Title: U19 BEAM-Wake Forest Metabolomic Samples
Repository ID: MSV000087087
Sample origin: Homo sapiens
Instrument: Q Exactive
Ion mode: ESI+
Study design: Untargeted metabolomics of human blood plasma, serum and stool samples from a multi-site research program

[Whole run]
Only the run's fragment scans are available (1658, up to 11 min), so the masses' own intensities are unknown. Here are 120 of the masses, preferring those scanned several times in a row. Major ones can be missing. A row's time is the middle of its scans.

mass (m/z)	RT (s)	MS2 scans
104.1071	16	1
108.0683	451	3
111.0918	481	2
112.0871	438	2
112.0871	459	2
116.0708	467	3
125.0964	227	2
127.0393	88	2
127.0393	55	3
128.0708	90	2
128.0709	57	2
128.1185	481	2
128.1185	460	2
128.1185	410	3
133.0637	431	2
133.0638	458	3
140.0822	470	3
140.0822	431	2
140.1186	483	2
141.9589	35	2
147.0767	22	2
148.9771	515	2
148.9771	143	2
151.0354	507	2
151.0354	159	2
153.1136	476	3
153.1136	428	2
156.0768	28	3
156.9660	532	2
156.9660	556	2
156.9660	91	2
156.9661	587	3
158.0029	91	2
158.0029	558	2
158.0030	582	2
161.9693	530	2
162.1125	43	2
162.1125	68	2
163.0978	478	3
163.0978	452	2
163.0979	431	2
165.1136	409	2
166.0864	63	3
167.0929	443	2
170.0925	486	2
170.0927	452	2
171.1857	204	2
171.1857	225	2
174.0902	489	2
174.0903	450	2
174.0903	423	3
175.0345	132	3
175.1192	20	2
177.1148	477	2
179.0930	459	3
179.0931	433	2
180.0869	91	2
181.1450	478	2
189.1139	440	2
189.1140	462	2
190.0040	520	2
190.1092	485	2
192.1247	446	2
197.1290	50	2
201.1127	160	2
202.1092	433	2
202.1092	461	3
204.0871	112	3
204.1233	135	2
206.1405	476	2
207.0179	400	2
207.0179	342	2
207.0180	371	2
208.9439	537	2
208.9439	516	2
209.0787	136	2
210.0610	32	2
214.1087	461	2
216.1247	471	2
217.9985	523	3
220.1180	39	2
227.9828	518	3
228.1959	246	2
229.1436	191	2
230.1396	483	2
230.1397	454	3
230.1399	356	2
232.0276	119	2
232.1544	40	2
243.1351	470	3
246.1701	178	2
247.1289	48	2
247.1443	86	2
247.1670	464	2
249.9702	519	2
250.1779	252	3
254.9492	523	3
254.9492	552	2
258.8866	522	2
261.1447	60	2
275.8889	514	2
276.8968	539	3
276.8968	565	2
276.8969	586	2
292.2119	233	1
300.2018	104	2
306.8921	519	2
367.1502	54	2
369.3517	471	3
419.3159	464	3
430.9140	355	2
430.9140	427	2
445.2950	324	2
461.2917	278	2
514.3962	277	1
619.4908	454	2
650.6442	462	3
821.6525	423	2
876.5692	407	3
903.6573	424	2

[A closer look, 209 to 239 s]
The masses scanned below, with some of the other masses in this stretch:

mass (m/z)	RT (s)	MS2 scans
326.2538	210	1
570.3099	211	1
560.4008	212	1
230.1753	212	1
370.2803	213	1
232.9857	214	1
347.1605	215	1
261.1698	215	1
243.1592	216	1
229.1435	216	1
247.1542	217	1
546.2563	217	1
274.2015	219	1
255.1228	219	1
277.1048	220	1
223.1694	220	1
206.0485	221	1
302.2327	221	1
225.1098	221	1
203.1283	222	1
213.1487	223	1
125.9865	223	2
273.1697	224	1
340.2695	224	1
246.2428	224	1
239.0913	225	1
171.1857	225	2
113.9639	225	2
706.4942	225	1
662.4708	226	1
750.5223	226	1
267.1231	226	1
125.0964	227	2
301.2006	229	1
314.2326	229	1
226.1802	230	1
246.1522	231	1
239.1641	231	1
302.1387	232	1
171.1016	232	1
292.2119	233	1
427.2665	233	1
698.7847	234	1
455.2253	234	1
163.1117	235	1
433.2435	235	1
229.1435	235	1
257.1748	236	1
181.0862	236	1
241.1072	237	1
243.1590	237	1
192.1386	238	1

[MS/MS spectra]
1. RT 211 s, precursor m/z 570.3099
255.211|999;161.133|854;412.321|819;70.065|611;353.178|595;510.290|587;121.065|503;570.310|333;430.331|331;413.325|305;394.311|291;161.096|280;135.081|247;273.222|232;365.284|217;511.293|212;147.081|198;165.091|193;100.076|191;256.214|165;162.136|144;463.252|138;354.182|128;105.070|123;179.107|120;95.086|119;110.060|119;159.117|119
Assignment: Ion C29H48NO8S+, likely [M+H]+ of C29H47NO8S; structure open. Confidence 0.93. Likely class: Steroids and steroid derivatives.
Annotated peaks: 570.310: C29H48NO8S+ (precursor); 510.290: C27H44NO6S+ loss of C2H4O2; 463.252: C26H39O5S+; 430.331: C27H44NO3+; 412.321: C27H42NO2+; 394.311: C27H40NO+; 365.284: C26H37O+; 353.178: C19H29O4S+; 273.222: C19H29O+; 255.211: C19H27+; 179.107: C11H15O2+; 165.091: C10H13O2+; 161.133: C12H17+; 161.096: C11H13O+; 159.117: C12H15+; 147.081: C10H11O+; 135.081: C9H11O+; 121.065: C8H9O+; 110.060: C6H8NO+; 105.070: C8H9+; 100.076: C5H10NO+; 95.086: C7H11+; 70.065: C4H8N+

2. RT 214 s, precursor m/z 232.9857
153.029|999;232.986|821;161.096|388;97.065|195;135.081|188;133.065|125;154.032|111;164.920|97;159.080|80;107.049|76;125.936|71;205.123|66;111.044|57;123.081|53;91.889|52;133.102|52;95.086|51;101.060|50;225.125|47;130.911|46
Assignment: Neutral losses: SO3 to 153.029.

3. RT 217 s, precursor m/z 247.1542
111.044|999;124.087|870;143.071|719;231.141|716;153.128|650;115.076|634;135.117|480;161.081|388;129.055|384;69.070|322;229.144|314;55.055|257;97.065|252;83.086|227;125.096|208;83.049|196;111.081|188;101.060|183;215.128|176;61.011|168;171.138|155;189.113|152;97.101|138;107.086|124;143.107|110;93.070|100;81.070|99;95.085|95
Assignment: Ion C12H23O5+, likely [M+H]+ of C12H22O5; structure open. Confidence 0.86.
Annotated peaks: 229.144: C12H21O4+ loss of H2O; 215.128: C11H19O4+ loss of CH4O; 189.113: C9H17O4+ loss of C3H6O; 171.138: C10H19O2+ loss of C2H4O3; 161.081: C7H13O4+ loss of C5H10O; 153.128: C10H17O+ loss of C2H6O4; 143.107: C8H15O2+; 143.071: C7H11O3+; 135.117: C10H15+; 129.055: C6H9O3+; 125.096: C8H13O+; 115.076: C6H11O2+; 111.081: C7H11O+; 111.044: C6H7O2+; 107.086: C8H11+; 101.060: C5H9O2+; 97.101: C7H13+; 97.065: C6H9O+; 95.085: C7H11+; 93.070: C7H9+; 83.086: C6H11+; 83.049: C5H7O+; 81.070: C6H9+; 69.070: C5H9+; 55.055: C4H7+
Candidates for C12H22O5 [M+H]+, with the chance of each: 9-(3-hydroxypropoxy)-9-oxononanoic acid, O=C(O)CCCCCCCC(=O)OCCCO, p=0.14; something else, p=0.86

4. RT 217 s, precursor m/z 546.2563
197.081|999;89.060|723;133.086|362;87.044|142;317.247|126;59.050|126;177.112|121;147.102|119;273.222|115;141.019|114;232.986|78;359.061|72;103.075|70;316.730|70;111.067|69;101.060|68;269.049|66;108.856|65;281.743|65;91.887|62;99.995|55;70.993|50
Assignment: Tentative formulas, best first: C26H36N5O8+ 0.14. Fragments with one fitting formula: 147.102 C7H15O3+, 141.019 C6H5O4+, 133.086 C6H13O3+, 111.067 C4H7N4+, 103.075 C5H11O2+, 101.060 C5H9O2+, 89.060 C4H9O2+, 87.044 C4H7O2+, 59.050 C3H7O+. Possible markers: 133.086 (polyethylene glycol unit), 89.060 (polyethylene glycol unit).

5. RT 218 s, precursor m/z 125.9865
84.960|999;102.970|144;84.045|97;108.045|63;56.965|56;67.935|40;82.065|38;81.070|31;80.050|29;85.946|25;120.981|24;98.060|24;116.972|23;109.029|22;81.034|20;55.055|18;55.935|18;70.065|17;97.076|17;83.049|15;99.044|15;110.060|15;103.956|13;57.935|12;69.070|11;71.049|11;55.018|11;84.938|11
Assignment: Likely calcium adduct ion: CaC3H4NO2+. Confidence 0.65.

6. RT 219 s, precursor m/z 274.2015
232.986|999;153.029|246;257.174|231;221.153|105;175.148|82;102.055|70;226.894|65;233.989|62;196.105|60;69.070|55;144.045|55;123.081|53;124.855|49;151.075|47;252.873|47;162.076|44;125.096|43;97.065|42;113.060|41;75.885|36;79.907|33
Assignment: Ion formula probably C14H28NO4+. This scan alone may not settle the call. Some main peaks are unassigned, so the spectrum may be mixed.

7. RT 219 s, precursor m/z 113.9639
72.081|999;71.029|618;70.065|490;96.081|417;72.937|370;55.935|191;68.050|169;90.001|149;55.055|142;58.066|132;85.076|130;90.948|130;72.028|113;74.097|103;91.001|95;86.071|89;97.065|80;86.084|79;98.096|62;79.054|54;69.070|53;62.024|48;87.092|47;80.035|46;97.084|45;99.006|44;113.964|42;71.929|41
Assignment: Not annotated.

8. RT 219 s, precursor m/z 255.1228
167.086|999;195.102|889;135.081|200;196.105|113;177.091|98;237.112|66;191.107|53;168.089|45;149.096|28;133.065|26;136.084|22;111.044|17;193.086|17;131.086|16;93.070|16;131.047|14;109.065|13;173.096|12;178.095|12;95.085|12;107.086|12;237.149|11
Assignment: The ion is C13H19O5+.

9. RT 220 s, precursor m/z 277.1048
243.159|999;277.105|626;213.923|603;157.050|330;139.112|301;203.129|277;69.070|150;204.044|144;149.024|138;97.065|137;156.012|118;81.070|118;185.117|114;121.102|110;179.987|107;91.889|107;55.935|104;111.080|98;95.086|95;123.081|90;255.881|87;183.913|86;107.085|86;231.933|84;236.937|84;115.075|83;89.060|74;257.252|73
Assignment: The ion is C13H18NaO5+. This ion alone may not settle the call. Some main peaks are unassigned, so the spectrum may be mixed.

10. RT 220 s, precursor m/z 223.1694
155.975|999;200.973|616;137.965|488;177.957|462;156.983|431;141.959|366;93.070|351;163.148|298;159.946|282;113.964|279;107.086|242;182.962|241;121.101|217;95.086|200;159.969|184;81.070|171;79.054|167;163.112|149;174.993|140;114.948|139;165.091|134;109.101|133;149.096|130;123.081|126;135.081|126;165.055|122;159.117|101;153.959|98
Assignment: The ion is C14H23O2+. Some main peaks are unassigned, so the spectrum may be mixed.

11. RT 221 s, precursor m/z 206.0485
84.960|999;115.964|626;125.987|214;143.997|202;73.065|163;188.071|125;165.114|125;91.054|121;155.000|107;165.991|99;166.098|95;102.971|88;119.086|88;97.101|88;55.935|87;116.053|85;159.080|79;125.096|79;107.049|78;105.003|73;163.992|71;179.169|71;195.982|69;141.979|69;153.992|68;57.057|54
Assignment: Fragments with one fitting formula: 159.080 C11H11O+, 91.054 C7H7+, 73.065 C4H9O+.

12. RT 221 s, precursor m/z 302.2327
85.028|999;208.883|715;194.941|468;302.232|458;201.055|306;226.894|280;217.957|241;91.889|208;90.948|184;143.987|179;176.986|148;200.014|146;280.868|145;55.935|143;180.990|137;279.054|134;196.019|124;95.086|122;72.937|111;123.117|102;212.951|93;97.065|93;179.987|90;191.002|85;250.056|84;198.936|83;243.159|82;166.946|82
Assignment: Ion formula probably C16H32NO4+. Some main peaks are unassigned, so the spectrum may be mixed.

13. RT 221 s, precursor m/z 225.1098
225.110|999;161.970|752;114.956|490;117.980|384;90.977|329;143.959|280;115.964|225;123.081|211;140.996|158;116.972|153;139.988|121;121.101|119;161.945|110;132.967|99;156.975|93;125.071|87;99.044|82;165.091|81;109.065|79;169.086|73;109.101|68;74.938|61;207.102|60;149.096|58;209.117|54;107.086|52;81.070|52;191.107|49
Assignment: The ion is C10H18NaO4+. This ion alone may not settle the call. Some main peaks are unassigned, so the spectrum may be mixed.

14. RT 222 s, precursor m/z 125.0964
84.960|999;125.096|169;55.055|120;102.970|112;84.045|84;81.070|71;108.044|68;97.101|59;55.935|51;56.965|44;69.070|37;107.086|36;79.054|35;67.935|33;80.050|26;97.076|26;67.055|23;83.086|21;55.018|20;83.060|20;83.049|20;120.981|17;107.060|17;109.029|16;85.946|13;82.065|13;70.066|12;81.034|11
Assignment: Ion formula probably C8H13O+. This scan alone may not settle the call. Some main peaks are unassigned, so the spectrum may be mixed.

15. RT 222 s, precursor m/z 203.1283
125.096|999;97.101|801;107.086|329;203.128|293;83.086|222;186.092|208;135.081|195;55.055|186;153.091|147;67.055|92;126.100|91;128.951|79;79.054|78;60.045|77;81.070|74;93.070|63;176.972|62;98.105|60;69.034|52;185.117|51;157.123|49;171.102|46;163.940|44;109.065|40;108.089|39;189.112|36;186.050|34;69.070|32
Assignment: The ion is C10H19O4+. Confidence 1.00.
Annotated peaks: 203.128: C10H19O4+ (precursor); 185.117: C10H17O3+ loss of H2O; 171.102: C9H15O3+ loss of CH4O; 157.123: C9H17O2+ loss of CH2O2; 153.091: C9H13O2+; 135.081: C9H11O+; 125.096: C8H13O+ loss of C2H6O3; 107.086: C8H11+; 97.101: C7H13+; 93.070: C7H9+; 83.086: C6H11+; 81.070: C6H9+; 79.054: C6H7+; 69.034: C4H5O+; 67.055: C5H7+; 55.055: C4H7+

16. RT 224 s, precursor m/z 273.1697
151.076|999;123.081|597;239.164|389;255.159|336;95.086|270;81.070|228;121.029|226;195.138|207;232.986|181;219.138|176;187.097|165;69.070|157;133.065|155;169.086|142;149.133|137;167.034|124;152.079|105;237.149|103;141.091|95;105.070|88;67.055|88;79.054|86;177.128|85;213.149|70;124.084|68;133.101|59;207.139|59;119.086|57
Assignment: Ion C14H25O5+, likely [M+H]+ of C14H24O5; structure open. Confidence 0.73.
Annotated peaks: 255.159: C14H23O4+ loss of H2O; 237.149: C14H21O3+ loss of 2 H2O; 219.138: C14H19O2+ loss of 3 H2O; 213.149: C12H21O3+ loss of C2H4O2; 207.139: C13H19O2+; 195.138: C12H19O2+ loss of C2H6O3; 187.097: C9H15O4+ loss of C5H10O; 177.128: C12H17O+; 169.086: C9H13O3+; 149.133: C11H17+; 141.091: C8H13O2+; 133.101: C10H13+; 133.065: C9H9O+; 123.081: C8H11O+; 121.029: C7H5O2+; 119.086: C9H11+; 105.070: C8H9+; 95.086: C7H11+; 81.070: C6H9+; 79.054: C6H7+; 69.070: C5H9+; 67.055: C5H7+

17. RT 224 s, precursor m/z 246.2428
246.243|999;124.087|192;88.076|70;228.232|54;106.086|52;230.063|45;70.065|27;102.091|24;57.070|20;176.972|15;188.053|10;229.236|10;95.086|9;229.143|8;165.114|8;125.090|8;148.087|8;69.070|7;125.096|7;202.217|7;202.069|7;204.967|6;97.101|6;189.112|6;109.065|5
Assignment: The ion is C14H32NO2+. Confidence 1.00. Likely class: Fatty Acyls.
Annotated peaks: 246.243: C14H32NO2+ (precursor); 228.232: C14H30NO+ loss of H2O; 95.086: C7H11+; 57.070: C4H9+

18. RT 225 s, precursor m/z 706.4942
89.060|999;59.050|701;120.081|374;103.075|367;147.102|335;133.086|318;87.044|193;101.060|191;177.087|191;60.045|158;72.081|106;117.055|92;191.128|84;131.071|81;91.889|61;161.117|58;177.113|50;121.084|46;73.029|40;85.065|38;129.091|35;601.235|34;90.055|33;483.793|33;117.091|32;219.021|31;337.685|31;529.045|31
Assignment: Ion formula probably C33H72NO14+. Confidence 0.53.
Annotated peaks: 191.128: C9H19O4+; 177.113: C8H17O4+; 161.117: C8H17O3+; 147.102: C7H15O3+; 133.086: C6H13O3+; 131.071: C6H11O3+; 117.055: C5H9O3+; 103.075: C5H11O2+; 101.060: C5H9O2+; 89.060: C4H9O2+; 87.044: C4H7O2+; 73.029: C3H5O2+; 59.050: C3H7O+

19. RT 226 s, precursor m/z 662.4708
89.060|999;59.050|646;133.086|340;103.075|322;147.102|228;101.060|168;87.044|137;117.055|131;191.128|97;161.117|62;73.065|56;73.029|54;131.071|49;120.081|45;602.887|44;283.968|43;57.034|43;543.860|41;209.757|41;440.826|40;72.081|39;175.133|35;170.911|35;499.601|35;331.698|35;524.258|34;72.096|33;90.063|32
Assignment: Ion formula probably C31H68NO13+. Confidence 0.81.
Annotated peaks: 191.128: C9H19O4+; 161.117: C8H17O3+; 147.102: C7H15O3+; 133.086: C6H13O3+; 131.071: C6H11O3+; 117.055: C5H9O3+; 103.075: C5H11O2+; 101.060: C5H9O2+; 89.060: C4H9O2+; 87.044: C4H7O2+; 73.065: C4H9O+; 73.029: C3H5O2+; 59.050: C3H7O+; 57.034: C3H5O+
Candidates for C31H64O13 [M+NH4]+, with the chance of each: CCCCCCOCCOCCOCCOCCOCCOCCOCCOCCOCCOCCOCCOCCOC, p=0.49; something else, p=0.51

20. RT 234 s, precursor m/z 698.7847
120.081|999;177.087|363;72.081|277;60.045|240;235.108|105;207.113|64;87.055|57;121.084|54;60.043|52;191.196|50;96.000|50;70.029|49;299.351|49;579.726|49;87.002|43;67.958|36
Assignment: Fragments with one fitting formula: 120.081 C8H10N+, 87.055 C3H7N2O+, 72.081 C4H10N+, 60.045 C2H6NO+. Possible markers: 120.081 (phenylalanine immonium).

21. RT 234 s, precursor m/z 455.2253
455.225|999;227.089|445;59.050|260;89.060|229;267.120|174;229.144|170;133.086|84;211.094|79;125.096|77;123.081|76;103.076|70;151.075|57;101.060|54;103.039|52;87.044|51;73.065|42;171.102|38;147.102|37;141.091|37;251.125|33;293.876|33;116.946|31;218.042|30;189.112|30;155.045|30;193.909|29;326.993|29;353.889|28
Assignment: Ion C21H36NaO9+, likely [M+Na]+ of C21H36O9; structure open. Confidence 0.95.
Annotated peaks: 455.225: C21H36NaO9+ (precursor); 267.120: C12H20NaO5+; 251.125: C12H20NaO4+; 229.144: C12H21O4+; 227.089: C9H16NaO5+; 211.094: C9H16NaO4+; 189.112: C9H17O4+; 171.102: C9H15O3+; 151.075: C9H11O2+; 147.102: C7H15O3+; 141.091: C8H13O2+; 133.086: C6H13O3+; 125.096: C8H13O+; 123.081: C8H11O+; 103.076: C5H11O2+; 103.039: C4H7O3+; 101.060: C5H9O2+; 89.060: C4H9O2+; 87.044: C4H7O2+; 73.065: C4H9O+; 59.050: C3H7O+

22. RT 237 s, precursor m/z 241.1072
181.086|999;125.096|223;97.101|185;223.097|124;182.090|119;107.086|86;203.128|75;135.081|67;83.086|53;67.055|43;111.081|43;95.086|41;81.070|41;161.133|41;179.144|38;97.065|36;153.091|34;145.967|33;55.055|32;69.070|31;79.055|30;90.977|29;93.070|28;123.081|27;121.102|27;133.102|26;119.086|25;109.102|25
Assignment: Ion C12H17O5+, likely [M+H]+ of C12H16O5; structure open. Confidence 0.79.
Annotated peaks: 223.097: C12H15O4+ loss of H2O; 181.086: C10H13O3+ loss of C2H4O2; 135.081: C9H11O+; 125.096: C8H13O+; 111.081: C7H11O+; 107.086: C8H11+; 97.101: C7H13+; 95.086: C7H11+; 83.086: C6H11+; 81.070: C6H9+; 67.055: C5H7+

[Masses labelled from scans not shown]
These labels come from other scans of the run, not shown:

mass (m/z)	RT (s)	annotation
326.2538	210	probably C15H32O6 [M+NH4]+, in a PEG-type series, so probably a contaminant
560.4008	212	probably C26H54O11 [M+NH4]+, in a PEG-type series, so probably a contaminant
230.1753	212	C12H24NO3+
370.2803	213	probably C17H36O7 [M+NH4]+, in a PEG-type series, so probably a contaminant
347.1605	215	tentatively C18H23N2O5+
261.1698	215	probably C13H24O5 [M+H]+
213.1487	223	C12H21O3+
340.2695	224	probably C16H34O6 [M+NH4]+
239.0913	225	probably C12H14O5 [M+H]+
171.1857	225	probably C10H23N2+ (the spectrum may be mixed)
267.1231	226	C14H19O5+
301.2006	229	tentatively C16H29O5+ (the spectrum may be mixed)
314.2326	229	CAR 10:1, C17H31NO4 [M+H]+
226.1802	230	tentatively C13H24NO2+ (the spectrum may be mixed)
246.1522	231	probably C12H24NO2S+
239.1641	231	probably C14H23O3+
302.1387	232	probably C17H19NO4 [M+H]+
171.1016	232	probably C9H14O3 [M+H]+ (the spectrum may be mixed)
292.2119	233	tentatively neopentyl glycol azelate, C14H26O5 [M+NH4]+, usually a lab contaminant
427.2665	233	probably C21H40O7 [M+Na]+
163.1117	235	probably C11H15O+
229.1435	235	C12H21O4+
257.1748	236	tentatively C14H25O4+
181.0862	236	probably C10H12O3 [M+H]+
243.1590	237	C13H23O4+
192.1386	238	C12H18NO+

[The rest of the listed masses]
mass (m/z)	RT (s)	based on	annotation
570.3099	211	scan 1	probably C29H47NO8S [M+H]+
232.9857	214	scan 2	unknown
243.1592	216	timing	probably [M+H-H2O]+ of the molecule that gives 261.1698 (C13H24O5)
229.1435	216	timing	probably [M+H-H2O]+ of the molecule that gives 247.1542 (C12H22O5)
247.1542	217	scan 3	probably C12H22O5 [M+H]+
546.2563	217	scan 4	unknown
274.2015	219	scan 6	tentatively C14H28NO4+ (the spectrum may be mixed)
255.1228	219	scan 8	probably C13H19O5+
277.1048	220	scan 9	probably C13H18NaO5+ (the spectrum may be mixed)
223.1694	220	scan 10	probably C14H23O2+ (the spectrum may be mixed)
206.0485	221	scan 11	unknown
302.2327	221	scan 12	tentatively C16H32NO4+ (the spectrum may be mixed)
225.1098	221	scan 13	probably C10H18NaO4+ (the spectrum may be mixed)
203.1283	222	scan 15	C10H19O4+
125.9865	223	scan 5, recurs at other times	probably a calcium adduct ion (perhaps background, or a peak's tail)
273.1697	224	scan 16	probably C14H24O5 [M+H]+
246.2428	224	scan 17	C14H32NO2+
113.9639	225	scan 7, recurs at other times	unknown (perhaps background, or a peak's tail)
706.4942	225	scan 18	tentatively C33H72NO14+
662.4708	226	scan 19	tentatively C31H68NO13+
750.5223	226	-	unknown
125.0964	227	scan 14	tentatively C8H13O+ (the spectrum may be mixed)
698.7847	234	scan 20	unknown
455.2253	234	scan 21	probably C21H36O9 [M+Na]+
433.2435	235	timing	probably [M+H]+ of the molecule that gives 455.2253 (C21H36O9)
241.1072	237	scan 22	probably C12H16O5 [M+H]+

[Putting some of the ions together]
- At 215 s, 2 masses probably come from one molecule, C13H24O5: 261.1698 [M+H]+ and 243.1592 [M+H-H2O]+.
- At 217 s, 2 masses probably come from one molecule, C12H22O5: 247.1542 [M+H]+ and 229.1435 [M+H-H2O]+.
- At 234 s, 2 masses probably come from one molecule, C21H36O9: 455.2253 [M+Na]+ and 433.2435 [M+H]+.